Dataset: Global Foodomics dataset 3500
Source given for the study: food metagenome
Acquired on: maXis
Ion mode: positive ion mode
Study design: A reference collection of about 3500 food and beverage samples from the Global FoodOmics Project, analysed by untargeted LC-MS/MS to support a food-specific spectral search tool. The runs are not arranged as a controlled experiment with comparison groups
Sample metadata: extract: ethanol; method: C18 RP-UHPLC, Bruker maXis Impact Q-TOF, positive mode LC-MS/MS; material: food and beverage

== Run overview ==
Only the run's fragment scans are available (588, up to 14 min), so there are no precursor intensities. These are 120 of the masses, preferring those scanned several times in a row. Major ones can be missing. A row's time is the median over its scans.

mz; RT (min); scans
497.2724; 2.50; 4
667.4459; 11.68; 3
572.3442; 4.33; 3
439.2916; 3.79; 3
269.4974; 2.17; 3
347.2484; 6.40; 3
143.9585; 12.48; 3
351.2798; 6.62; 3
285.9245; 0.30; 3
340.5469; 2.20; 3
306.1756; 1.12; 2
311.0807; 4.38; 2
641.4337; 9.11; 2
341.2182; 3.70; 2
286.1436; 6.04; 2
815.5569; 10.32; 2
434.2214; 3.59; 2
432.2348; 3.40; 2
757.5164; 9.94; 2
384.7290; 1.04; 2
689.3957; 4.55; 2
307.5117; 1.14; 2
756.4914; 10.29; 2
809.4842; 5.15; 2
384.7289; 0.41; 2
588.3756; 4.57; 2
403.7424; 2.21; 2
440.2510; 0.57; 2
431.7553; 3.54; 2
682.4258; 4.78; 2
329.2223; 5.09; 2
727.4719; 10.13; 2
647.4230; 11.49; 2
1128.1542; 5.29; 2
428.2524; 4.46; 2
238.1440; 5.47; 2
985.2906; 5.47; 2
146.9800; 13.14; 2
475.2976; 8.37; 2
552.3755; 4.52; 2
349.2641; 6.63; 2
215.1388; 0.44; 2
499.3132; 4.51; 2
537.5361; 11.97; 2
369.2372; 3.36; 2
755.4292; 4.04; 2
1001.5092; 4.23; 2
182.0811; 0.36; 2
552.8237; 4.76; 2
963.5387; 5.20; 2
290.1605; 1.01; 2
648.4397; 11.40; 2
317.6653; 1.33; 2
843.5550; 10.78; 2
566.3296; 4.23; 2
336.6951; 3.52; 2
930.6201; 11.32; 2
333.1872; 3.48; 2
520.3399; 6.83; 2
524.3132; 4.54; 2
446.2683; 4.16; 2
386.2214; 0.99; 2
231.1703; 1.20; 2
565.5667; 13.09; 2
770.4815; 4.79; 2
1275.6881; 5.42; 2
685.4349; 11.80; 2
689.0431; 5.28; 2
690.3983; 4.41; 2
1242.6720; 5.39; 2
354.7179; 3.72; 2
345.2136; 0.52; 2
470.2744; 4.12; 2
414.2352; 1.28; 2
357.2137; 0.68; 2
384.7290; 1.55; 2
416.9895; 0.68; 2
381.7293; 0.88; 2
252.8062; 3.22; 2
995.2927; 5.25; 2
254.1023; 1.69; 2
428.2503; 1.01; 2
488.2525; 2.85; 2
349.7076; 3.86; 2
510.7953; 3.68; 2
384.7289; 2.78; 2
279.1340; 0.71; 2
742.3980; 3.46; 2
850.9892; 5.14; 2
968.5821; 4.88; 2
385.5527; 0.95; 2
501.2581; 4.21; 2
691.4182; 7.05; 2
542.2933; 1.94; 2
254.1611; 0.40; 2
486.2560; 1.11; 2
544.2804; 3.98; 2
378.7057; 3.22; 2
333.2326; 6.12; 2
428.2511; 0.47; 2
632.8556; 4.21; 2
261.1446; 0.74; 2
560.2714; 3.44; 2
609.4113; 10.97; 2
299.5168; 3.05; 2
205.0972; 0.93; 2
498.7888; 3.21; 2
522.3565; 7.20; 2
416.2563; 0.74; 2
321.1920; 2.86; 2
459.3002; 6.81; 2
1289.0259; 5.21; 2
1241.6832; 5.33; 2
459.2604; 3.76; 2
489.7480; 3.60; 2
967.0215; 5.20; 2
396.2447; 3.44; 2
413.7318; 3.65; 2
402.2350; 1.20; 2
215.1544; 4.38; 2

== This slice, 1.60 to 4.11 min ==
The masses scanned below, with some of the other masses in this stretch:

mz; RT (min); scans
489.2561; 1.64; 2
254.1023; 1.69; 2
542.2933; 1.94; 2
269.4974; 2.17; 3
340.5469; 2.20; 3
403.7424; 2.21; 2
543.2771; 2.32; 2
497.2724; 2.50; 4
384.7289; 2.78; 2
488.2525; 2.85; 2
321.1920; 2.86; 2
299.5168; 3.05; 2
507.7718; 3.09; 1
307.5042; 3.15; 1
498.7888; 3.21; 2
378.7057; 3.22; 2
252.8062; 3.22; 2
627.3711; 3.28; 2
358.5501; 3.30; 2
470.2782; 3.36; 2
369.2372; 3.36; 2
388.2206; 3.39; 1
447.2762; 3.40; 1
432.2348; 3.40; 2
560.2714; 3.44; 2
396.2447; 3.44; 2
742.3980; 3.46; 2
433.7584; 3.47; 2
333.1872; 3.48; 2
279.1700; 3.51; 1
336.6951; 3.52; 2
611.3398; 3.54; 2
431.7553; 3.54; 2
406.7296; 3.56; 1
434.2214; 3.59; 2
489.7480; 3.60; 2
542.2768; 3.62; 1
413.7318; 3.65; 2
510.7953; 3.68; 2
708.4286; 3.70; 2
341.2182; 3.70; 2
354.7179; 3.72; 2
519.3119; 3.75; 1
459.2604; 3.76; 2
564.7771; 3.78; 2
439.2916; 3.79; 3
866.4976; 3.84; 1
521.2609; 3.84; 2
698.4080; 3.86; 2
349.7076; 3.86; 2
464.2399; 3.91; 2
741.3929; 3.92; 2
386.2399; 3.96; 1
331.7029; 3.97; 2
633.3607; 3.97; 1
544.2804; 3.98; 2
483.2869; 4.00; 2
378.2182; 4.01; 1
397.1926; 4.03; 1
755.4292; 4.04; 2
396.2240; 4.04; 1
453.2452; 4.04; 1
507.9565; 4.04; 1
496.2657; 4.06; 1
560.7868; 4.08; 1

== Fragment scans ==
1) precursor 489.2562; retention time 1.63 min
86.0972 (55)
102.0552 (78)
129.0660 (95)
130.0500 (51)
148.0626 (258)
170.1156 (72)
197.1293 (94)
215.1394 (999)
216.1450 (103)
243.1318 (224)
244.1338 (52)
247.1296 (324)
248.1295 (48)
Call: Composition C21H37N4O9+; not identified further.
Peaks:
247.1296 C10H19N2O5+
215.1394 C10H19N2O3+
197.1293 C10H17N2O2+
148.0626 C8H8N2O+•
130.0500 C5H8NO3+
129.0660 C5H9N2O2+
102.0552 C4H8NO2+
86.0972 C5H12N+

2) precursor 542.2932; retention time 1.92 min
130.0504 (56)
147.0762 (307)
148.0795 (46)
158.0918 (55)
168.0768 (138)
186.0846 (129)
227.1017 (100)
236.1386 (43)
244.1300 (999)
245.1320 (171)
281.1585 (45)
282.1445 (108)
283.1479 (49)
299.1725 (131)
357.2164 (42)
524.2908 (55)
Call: C23H40N7O8+; most likely C23H39N7O8 as [M+H]+. No structure assigned.
Chance of each structure for C23H39N7O8 [M+H]+:
CC(C)CC(NC(=O)CNC(=O)C(N)CCC(N)=O)C(=O)N1CCCC1C(=O)NC(CCC(N)=O)C(=O)O (in silico): 0.10
CCC(C)C(NC(=O)CNC(=O)C(N)CCC(N)=O)C(=O)N1CCCC1C(=O)NC(CCC(N)=O)C(=O)O (in silico): 0.03
other: 0.87
Peaks:
282.1445 C13H20N3O4+
236.1386 C12H18N3O2+
227.1017 C8H13N5O3+•
168.0768 C7H10N3O2+
158.0918 C6H12N3O2+
147.0762 C5H11N2O3+
130.0504 C5H8NO3+

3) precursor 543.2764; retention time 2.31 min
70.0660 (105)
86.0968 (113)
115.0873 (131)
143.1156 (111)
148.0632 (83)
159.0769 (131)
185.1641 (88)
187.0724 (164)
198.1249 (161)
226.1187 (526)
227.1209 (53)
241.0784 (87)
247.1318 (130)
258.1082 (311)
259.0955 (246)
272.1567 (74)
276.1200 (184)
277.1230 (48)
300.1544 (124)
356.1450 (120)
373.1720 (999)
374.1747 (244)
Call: C23H39N6O9+; most likely C23H38N6O9 as [M+H]+. No structure assigned.
Peaks:
373.1720 C15H25N4O7+
356.1450 C15H22N3O7+
300.1544 C11H20N6O4+•
276.1200 C10H18N3O6+
272.1567 C7H22N5O6+
259.0955 C13H13N3O3+•
258.1082 C10H16N3O5+
247.1318 C13H17N3O2+•
241.0784 C5H13N4O7+
226.1187 C10H16N3O3+
185.1641 C10H21N2O+
159.0769 C6H11N2O3+
115.0873 C5H11N2O+
86.0968 C5H12N+
70.0660 C4H8N+

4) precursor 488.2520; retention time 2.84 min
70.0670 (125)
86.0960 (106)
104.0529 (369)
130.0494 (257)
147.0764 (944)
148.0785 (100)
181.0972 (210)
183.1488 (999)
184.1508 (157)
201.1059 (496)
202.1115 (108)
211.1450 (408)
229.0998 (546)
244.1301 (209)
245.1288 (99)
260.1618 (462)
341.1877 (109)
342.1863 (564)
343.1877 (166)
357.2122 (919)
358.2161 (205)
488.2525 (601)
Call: C21H38N5O6S+; most likely C21H37N5O6S as [M+H]+. No structure assigned. Class: Polypeptides.
Chance of each structure for C21H37N5O6S [M+H]+:
CSCCC(N)C(=O)N1CCCC1C(=O)NC(CC(C)C)C(=O)NC(CCC(N)=O)C(=O)O (in silico): 0.11
CCC(C)C(NC(=O)C1CCCN1C(=O)C(N)CCSC)C(=O)NC(CCC(N)=O)C(=O)O (in silico): 0.06
other: 0.83
Peaks:
488.2525 C21H38N5O6S+ (precursor)
342.1863 C18H30O4S+•
245.1288 C14H17N2O2+
244.1301 C10H18N3O4+
229.0998 C10H17N2O2S+
211.1450 C11H19N2O2+
201.1059 C9H17N2OS+
183.1488 C10H19N2O+
181.0972 C9H13N2O2+
147.0764 C5H11N2O3+
130.0494 C5H8NO3+
104.0529 C4H10NS+
86.0960 C5H12N+

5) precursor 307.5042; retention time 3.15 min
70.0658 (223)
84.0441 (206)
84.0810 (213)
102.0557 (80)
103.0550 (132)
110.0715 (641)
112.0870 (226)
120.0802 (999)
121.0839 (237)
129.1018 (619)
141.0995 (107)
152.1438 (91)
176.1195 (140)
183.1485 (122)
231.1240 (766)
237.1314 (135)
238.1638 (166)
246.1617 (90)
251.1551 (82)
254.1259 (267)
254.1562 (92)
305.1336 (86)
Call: Small ions: 84.0810 C5H10N+, 84.0441 C4H6NO+. Possible markers: 84.0810 (lysine or pipecolate immonium), 84.0441 (glutamate or glutamine fragment).

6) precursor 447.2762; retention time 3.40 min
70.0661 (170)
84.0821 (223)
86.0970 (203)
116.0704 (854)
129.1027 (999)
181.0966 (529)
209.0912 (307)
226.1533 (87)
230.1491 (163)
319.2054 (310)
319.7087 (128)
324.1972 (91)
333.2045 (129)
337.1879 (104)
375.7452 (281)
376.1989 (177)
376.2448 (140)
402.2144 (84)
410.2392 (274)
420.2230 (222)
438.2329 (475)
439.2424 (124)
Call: Small ions: 129.1027 C6H13N2O+, 116.0704 C5H10NO2+.

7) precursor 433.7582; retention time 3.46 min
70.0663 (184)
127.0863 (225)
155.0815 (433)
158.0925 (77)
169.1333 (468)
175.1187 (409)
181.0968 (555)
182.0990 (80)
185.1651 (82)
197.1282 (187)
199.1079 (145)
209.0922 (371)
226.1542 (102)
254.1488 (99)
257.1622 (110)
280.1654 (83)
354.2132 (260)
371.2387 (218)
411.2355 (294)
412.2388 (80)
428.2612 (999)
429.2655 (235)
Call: Small ions: 169.1333 C9H17N2O+, 158.0925 C6H12N3O2+, 155.0815 C7H11N2O2+, 127.0863 C6H11N2O+.

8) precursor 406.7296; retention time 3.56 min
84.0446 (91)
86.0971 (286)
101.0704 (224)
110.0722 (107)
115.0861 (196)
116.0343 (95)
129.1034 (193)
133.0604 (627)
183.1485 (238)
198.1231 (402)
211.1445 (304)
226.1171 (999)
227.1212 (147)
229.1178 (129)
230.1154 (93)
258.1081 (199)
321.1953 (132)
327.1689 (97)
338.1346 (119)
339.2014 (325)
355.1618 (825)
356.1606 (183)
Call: Small ions: 116.0343 C4H6NO3+, 84.0446 C4H6NO+.

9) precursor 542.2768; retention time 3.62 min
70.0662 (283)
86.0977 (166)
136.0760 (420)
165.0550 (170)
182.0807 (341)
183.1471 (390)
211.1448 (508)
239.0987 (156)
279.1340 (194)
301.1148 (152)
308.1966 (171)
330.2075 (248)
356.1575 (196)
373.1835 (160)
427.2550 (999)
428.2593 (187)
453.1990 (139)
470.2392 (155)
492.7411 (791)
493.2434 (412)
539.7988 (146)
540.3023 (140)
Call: Small ions: 136.0760 C8H10NO+. Possible markers: 136.0760 (tyrosine immonium).

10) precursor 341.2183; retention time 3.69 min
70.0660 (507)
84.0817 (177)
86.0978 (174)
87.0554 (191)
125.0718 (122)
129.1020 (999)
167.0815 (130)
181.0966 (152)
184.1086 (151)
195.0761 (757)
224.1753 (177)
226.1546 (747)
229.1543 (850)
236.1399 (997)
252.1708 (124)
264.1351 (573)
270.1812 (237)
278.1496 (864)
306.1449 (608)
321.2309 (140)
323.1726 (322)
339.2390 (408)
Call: C16H29N4O4+; most likely C16H28N4O4 as [M+H]+. No structure assigned.
Peaks:
278.1496 C14H20N3O3+
270.1812 C13H24N3O3+ loss of C3H5NO
264.1351 C13H18N3O3+
252.1708 C13H22N3O2+ loss of C3H7NO2
236.1399 C12H18N3O2+
229.1543 C11H21N2O3+
226.1546 C11H20N3O2+
224.1753 C12H22N3O+
195.0761 C9H11N2O3+
184.1086 C8H14N3O2+
181.0966 C9H13N2O2+
167.0815 C8H11N2O2+
129.1020 C6H13N2O+
125.0718 C6H9N2O+
87.0554 C3H7N2O+
84.0817 C5H10N+
70.0660 C4H8N+

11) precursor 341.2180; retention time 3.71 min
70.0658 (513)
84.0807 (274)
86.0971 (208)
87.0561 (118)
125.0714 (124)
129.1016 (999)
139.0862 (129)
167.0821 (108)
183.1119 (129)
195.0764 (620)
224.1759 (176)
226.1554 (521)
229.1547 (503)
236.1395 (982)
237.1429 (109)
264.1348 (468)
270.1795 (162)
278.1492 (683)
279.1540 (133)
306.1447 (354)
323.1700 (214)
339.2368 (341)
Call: C16H29N4O4+; most likely C16H28N4O4 as [M+H]+. No structure assigned.
Peaks:
278.1492 C14H20N3O3+
264.1348 C13H18N3O3+
236.1395 C12H18N3O2+
229.1547 C11H21N2O3+
226.1554 C11H20N3O2+
224.1759 C12H22N3O+
195.0764 C9H11N2O3+
167.0821 C8H11N2O2+
139.0862 C7H11N2O+
129.1016 C6H13N2O+
125.0714 C6H9N2O+
87.0561 C3H7N2O+
86.0971 C5H12N+
84.0807 C5H10N+
70.0658 C4H8N+

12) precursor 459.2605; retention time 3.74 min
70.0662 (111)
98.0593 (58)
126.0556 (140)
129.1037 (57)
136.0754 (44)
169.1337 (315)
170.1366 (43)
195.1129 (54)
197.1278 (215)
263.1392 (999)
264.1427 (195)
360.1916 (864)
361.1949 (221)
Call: C24H35N4O5+; most likely C24H34N4O5 as [M+H]+. No structure assigned.
Chance of each structure for C24H34N4O5 [M+H]+:
CC(C)C(N)C(=O)N1CCCC1C(=O)N1CCCC1C(=O)NC(Cc1ccccc1)C(=O)O (in silico): 0.22
other: 0.78
Peaks:
360.1916 C19H26N3O4+ loss of C5H9NO
263.1392 C14H19N2O3+
197.1278 C10H17N2O2+
195.1129 C10H15N2O2+
169.1337 C9H17N2O+
136.0754 C8H10NO+
126.0556 C6H8NO2+
98.0593 C5H8NO+

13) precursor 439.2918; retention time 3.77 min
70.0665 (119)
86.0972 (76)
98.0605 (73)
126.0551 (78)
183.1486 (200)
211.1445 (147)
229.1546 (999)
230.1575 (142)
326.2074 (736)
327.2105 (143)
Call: C22H39N4O5+; most likely C22H38N4O5 as [M+H]+. No structure assigned. Class: Polypeptides.
Chance of each structure for C22H38N4O5 [M+H]+:
CC(C)CC(N)C(=O)N1CCCC1C(=O)N1CCCC1C(=O)NC(CC(C)C)C(=O)O: 0.13
CCC(C)C(N)C(=O)N1CCCC1C(=O)N1CCCC1C(=O)NC(CC(C)C)C(=O)O (in silico): 0.06
CCC(C)C(N)C(=O)N1CCCC1C(=O)N1CCCC1C(=O)NC(C(=O)O)C(C)CC (in silico): 0.05
CCC(C)C(NC(=O)C1CCCN1C(=O)C1CCCN1C(=O)C(N)CC(C)C)C(=O)O (in silico): 0.04
other: 0.72
Peaks:
326.2074 C16H28N3O4+
229.1546 C11H21N2O3+
211.1445 C11H19N2O2+
183.1486 C10H19N2O+
126.0551 C6H8NO2+
98.0605 C5H8NO+
86.0972 C5H12N+

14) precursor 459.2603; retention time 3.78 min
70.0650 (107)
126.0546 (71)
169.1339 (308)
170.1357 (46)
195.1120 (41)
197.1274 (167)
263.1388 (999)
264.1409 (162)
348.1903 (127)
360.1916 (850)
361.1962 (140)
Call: C24H35N4O5+; most likely C24H34N4O5 as [M+H]+. No structure assigned.
Chance of each structure for C24H34N4O5 [M+H]+:
CC(C)C(N)C(=O)N1CCCC1C(=O)N1CCCC1C(=O)NC(Cc1ccccc1)C(=O)O (in silico): 0.22
other: 0.78
Peaks:
360.1916 C19H26N3O4+ loss of C5H9NO
263.1388 C14H19N2O3+
195.1120 C10H15N2O2+
169.1339 C9H17N2O+
126.0546 C6H8NO2+
70.0650 C4H8N+

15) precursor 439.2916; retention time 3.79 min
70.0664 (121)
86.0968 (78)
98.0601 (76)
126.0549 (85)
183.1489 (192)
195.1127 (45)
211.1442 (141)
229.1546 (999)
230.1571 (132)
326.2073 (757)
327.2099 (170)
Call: C22H39N4O5+; most likely C22H38N4O5 as [M+H]+. No structure assigned. Class: Polypeptides.
Chance of each structure for C22H38N4O5 [M+H]+:
CC(C)CC(N)C(=O)N1CCCC1C(=O)N1CCCC1C(=O)NC(CC(C)C)C(=O)O: 0.13
CCC(C)C(N)C(=O)N1CCCC1C(=O)N1CCCC1C(=O)NC(CC(C)C)C(=O)O (in silico): 0.06
CCC(C)C(N)C(=O)N1CCCC1C(=O)N1CCCC1C(=O)NC(C(=O)O)C(C)CC (in silico): 0.05
CCC(C)C(NC(=O)C1CCCN1C(=O)C1CCCN1C(=O)C(N)CC(C)C)C(=O)O (in silico): 0.04
other: 0.72
Peaks:
326.2073 C16H28N3O4+
229.1546 C11H21N2O3+
211.1442 C11H19N2O2+
195.1127 C10H15N2O2+
183.1489 C10H19N2O+
126.0549 C6H8NO2+
98.0601 C5H8NO+
86.0968 C5H12N+

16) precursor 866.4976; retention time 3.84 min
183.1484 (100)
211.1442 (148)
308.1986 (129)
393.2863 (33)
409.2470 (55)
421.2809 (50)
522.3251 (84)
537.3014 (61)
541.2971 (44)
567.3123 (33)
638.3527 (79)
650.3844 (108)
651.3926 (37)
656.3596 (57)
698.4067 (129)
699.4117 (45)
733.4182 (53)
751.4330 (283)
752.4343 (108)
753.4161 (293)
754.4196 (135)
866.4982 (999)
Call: C40H68N9O12+; most likely C40H67N9O12 as [M+H]+. No structure assigned.
Chance of each structure for C40H67N9O12 [M+H]+:
CCC(C)C(N)C(=O)N1CCCC1C(=O)N1CCCC1C(=O)NC(CC(C)C)C(=O)NC(C(=O)NC(CCC(N)=O)C(=O)NC(C(=O)N1CCCC1C(=O)O)C(C)O)C(C)O: 0.10
other: 0.90
Peaks:
866.4982 C40H68N9O12+ (precursor)
751.4330 C35H59N8O10+
733.4182 C39H55N7O7+•
698.4067 C32H56N7O10+
656.3596 C24H50N9O12+
651.3926 C28H55N6O11+
537.3014 C24H45N2O11+
522.3251 C21H44N7O8+
409.2470 C21H29N8O+
393.2863 C21H37N4O3+
308.1986 C18H28O4+•
211.1442 C11H19N2O2+
183.1484 C10H19N2O+

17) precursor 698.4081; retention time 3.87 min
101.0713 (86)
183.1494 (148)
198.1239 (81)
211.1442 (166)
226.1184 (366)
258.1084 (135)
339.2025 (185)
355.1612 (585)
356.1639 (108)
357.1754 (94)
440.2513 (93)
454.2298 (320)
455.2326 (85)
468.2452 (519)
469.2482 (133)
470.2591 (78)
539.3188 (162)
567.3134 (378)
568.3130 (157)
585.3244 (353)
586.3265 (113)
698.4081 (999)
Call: C32H56N7O10+; most likely C32H55N7O10 as [M+H]+. No structure assigned.
Peaks:
698.4081 C32H56N7O10+ (precursor)
585.3244 C26H45N6O9+
567.3134 C26H43N6O8+
539.3188 C25H43N6O7+
468.2452 C21H34N5O7+
454.2298 C20H32N5O7+
440.2513 C20H34N5O6+
357.1754 C14H29O10+
355.1612 C15H23N4O6+
339.2025 C16H27N4O4+
258.1084 C10H16N3O5+
226.1184 C10H16N3O3+
211.1442 C11H19N2O2+
198.1239 C9H16N3O2+
183.1494 C10H19N2O+
101.0713 C4H9N2O+

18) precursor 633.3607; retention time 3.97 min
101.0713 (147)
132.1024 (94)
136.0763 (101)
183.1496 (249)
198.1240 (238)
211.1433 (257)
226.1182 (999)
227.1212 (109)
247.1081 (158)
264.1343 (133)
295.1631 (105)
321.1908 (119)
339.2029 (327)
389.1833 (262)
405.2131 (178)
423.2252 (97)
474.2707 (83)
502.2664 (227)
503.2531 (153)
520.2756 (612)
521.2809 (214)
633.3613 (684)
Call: C31H49N6O8+; most likely C31H48N6O8 as [M+H]+. No structure assigned. Class: Polypeptides.
Chance of each structure for C31H48N6O8 [M+H]+:
CC(C)CC(N)C(=O)N1CCCC1C(=O)NC(CCC(N)=O)C(=O)NC(Cc1ccc(O)cc1)C(=O)NC(CC(C)C)C(=O)O: 0.13
CCC(C)C(N)C(=O)N1CCCC1C(=O)NC(CCC(N)=O)C(=O)NC(Cc1ccc(O)cc1)C(=O)NC(C(=O)O)C(C)CC (in silico): 0.07
CCC(C)C(N)C(=O)N1CCCC1C(=O)NC(CCC(N)=O)C(=O)NC(Cc1ccc(O)cc1)C(=O)NC(CC(C)C)C(=O)O (in silico): 0.04
other: 0.76
Peaks:
633.3613 C31H49N6O8+ (precursor)
520.2756 C25H38N5O7+
502.2664 C25H36N5O6+
474.2707 C24H36N5O5+
405.2131 C20H29N4O5+
389.1833 C21H27NO6+•
339.2029 C16H27N4O4+
321.1908 C15H29O7+
264.1343 C13H18N3O3+
247.1081 C13H15N2O3+
226.1182 C10H16N3O3+
211.1433 C11H19N2O2+
198.1240 C9H16N3O2+
183.1496 C10H19N2O+
136.0763 C8H10NO+
132.1024 C6H14NO2+
101.0713 C4H9N2O+

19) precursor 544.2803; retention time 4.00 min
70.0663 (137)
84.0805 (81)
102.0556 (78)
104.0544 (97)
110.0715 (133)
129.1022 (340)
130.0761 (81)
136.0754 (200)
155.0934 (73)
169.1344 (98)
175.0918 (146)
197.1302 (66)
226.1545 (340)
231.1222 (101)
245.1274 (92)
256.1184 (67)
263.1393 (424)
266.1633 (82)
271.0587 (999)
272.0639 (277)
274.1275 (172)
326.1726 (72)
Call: Small ions: 136.0754 C8H10NO+, 129.1022 C6H13N2O+, 110.0715 C5H8N3+, 84.0805 C5H10N+. Possible markers: 136.0754 (tyrosine immonium).

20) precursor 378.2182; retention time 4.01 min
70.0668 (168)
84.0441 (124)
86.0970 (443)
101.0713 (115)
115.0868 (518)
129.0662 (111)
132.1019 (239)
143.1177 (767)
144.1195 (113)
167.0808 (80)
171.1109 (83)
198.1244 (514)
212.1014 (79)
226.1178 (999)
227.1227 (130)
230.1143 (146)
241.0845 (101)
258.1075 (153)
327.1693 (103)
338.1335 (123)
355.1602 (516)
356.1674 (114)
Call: Small ions: 143.1177 C7H15N2O+, 132.1019 C6H14NO2+, 129.0662 C5H9N2O2+, 115.0868 C5H11N2O+, 101.0713 C4H9N2O+, 84.0441 C4H6NO+.

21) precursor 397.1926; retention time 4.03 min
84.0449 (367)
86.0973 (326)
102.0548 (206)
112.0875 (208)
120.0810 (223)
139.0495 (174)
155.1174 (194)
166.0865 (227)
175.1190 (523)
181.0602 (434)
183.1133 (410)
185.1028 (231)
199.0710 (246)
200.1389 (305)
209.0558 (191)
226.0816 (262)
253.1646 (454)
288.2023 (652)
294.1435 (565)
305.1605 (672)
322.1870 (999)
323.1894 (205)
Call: Small ions: 166.0865 C9H12NO2+, 120.0810 C8H10N+, 102.0548 C4H8NO2+, 84.0449 C4H6NO+. Possible markers: 120.0810 (phenylalanine immonium), 84.0449 (glutamate or glutamine fragment).

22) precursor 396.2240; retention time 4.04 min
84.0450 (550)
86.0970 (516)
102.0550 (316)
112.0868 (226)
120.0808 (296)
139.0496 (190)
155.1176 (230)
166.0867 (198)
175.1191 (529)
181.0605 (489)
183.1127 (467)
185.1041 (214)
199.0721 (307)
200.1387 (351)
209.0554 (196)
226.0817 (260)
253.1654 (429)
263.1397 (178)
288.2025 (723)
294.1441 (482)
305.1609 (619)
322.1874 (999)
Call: Ranked ion formulas (unconfirmed): C18H30N5O5+ 0.20. Mass differences fit C3H9NO2 to 305.1609. Small ions: 166.0867 C9H12NO2+, 155.1176 C8H15N2O+, 120.0808 C8H10N+, 112.0868 C5H10N3+, 102.0550 C4H8NO2+. Possible markers: 120.0808 (phenylalanine immonium).

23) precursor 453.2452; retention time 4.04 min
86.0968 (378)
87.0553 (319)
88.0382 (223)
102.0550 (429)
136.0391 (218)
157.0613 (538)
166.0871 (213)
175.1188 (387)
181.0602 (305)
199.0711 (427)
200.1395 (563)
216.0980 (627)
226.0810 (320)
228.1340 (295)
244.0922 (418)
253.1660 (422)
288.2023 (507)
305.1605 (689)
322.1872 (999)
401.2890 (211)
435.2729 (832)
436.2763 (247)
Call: Small ions: 157.0613 C6H9N2O3+, 136.0391 C7H6NO2+, 102.0550 C4H8NO2+, 87.0553 C3H7N2O+, 86.0968 C5H12N+. Possible markers: 86.0968 (leucine or isoleucine immonium).

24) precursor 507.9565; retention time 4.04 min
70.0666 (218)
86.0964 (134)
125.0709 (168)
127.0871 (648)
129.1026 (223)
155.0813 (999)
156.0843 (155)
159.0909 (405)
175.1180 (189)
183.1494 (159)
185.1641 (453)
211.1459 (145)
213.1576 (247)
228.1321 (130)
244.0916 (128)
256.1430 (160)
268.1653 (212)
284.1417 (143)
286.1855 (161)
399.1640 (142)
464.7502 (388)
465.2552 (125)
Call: Small ions: 155.0813 C7H11N2O2+, 129.1026 C6H13N2O+, 127.0871 C6H11N2O+, 125.0709 C6H9N2O+, 86.0964 C5H12N+.

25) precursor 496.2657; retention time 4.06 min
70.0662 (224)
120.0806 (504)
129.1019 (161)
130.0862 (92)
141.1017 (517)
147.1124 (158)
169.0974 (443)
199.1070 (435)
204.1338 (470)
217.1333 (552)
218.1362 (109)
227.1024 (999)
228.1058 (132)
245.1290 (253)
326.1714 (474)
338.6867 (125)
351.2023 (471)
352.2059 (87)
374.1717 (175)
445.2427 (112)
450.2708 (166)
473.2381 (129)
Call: Small ions: 169.0974 C8H13N2O2+, 130.0862 C6H12NO2+, 129.1019 C6H13N2O+, 120.0806 C8H10N+. Possible markers: 120.0806 (phenylalanine immonium).

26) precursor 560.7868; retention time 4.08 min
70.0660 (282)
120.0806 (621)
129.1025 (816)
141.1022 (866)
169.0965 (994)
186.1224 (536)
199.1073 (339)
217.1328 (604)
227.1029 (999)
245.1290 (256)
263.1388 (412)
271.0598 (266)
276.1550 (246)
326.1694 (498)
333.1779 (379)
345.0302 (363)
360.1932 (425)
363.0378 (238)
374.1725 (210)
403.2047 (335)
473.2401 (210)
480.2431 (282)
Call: Small ions: 141.1022 C7H13N2O+, 129.1025 C6H13N2O+, 120.0806 C8H10N+. Possible markers: 120.0806 (phenylalanine immonium).

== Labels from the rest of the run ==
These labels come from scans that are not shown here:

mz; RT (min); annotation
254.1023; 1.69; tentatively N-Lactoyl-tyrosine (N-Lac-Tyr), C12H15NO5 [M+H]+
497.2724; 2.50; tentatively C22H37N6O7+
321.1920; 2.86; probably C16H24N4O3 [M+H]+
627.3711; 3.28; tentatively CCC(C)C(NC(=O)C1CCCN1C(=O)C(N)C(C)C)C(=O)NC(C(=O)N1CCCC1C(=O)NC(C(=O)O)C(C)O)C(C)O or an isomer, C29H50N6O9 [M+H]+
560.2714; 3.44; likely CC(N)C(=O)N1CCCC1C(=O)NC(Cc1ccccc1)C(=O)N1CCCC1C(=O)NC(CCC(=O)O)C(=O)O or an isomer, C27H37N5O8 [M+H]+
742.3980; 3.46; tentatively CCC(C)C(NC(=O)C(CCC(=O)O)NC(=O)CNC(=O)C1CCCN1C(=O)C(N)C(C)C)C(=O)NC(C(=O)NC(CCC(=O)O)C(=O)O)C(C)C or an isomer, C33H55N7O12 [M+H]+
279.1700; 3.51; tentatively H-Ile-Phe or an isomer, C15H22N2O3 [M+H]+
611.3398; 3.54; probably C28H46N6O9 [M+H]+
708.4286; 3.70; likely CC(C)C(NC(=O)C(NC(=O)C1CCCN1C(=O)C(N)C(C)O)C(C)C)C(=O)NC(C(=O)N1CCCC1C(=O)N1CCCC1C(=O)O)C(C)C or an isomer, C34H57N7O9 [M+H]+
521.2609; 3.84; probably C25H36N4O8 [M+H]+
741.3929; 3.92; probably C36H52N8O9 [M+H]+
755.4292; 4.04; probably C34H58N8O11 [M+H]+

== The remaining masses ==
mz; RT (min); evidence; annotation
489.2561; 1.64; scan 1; C21H37N4O9+
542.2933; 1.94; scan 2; probably C23H39N7O8 [M+H]+
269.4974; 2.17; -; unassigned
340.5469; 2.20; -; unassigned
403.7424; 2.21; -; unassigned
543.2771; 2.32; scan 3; probably C23H38N6O9 [M+H]+
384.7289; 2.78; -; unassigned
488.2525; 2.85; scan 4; probably C21H37N5O6S [M+H]+
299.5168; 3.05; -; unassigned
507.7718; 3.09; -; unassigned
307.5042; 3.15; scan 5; unassigned
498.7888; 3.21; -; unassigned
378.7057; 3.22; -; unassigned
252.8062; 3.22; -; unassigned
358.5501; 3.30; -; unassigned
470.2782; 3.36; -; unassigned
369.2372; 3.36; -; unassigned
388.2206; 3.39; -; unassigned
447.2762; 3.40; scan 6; unassigned
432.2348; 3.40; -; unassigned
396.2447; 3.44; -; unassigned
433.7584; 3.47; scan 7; unassigned
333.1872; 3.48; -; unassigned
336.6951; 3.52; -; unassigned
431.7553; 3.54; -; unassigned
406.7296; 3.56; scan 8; unassigned
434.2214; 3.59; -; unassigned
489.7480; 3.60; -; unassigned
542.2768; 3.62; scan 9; unassigned
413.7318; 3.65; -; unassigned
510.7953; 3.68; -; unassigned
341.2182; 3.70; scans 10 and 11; probably C16H28N4O4 [M+H]+
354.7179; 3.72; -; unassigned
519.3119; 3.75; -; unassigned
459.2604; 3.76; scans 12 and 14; probably C24H34N4O5 [M+H]+
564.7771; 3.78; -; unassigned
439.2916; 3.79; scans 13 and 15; probably C22H38N4O5 [M+H]+
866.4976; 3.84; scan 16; probably C40H67N9O12 [M+H]+
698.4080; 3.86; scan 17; probably C32H55N7O10 [M+H]+
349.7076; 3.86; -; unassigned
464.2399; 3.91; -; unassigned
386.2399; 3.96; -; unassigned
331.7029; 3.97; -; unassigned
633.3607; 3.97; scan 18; probably C31H48N6O8 [M+H]+
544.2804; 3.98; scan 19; unassigned
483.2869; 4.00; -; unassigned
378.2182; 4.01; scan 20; unassigned
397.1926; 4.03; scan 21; unassigned
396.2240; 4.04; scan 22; unassigned
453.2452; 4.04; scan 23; unassigned
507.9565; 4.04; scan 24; unassigned
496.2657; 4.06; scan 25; unassigned
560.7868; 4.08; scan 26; unassigned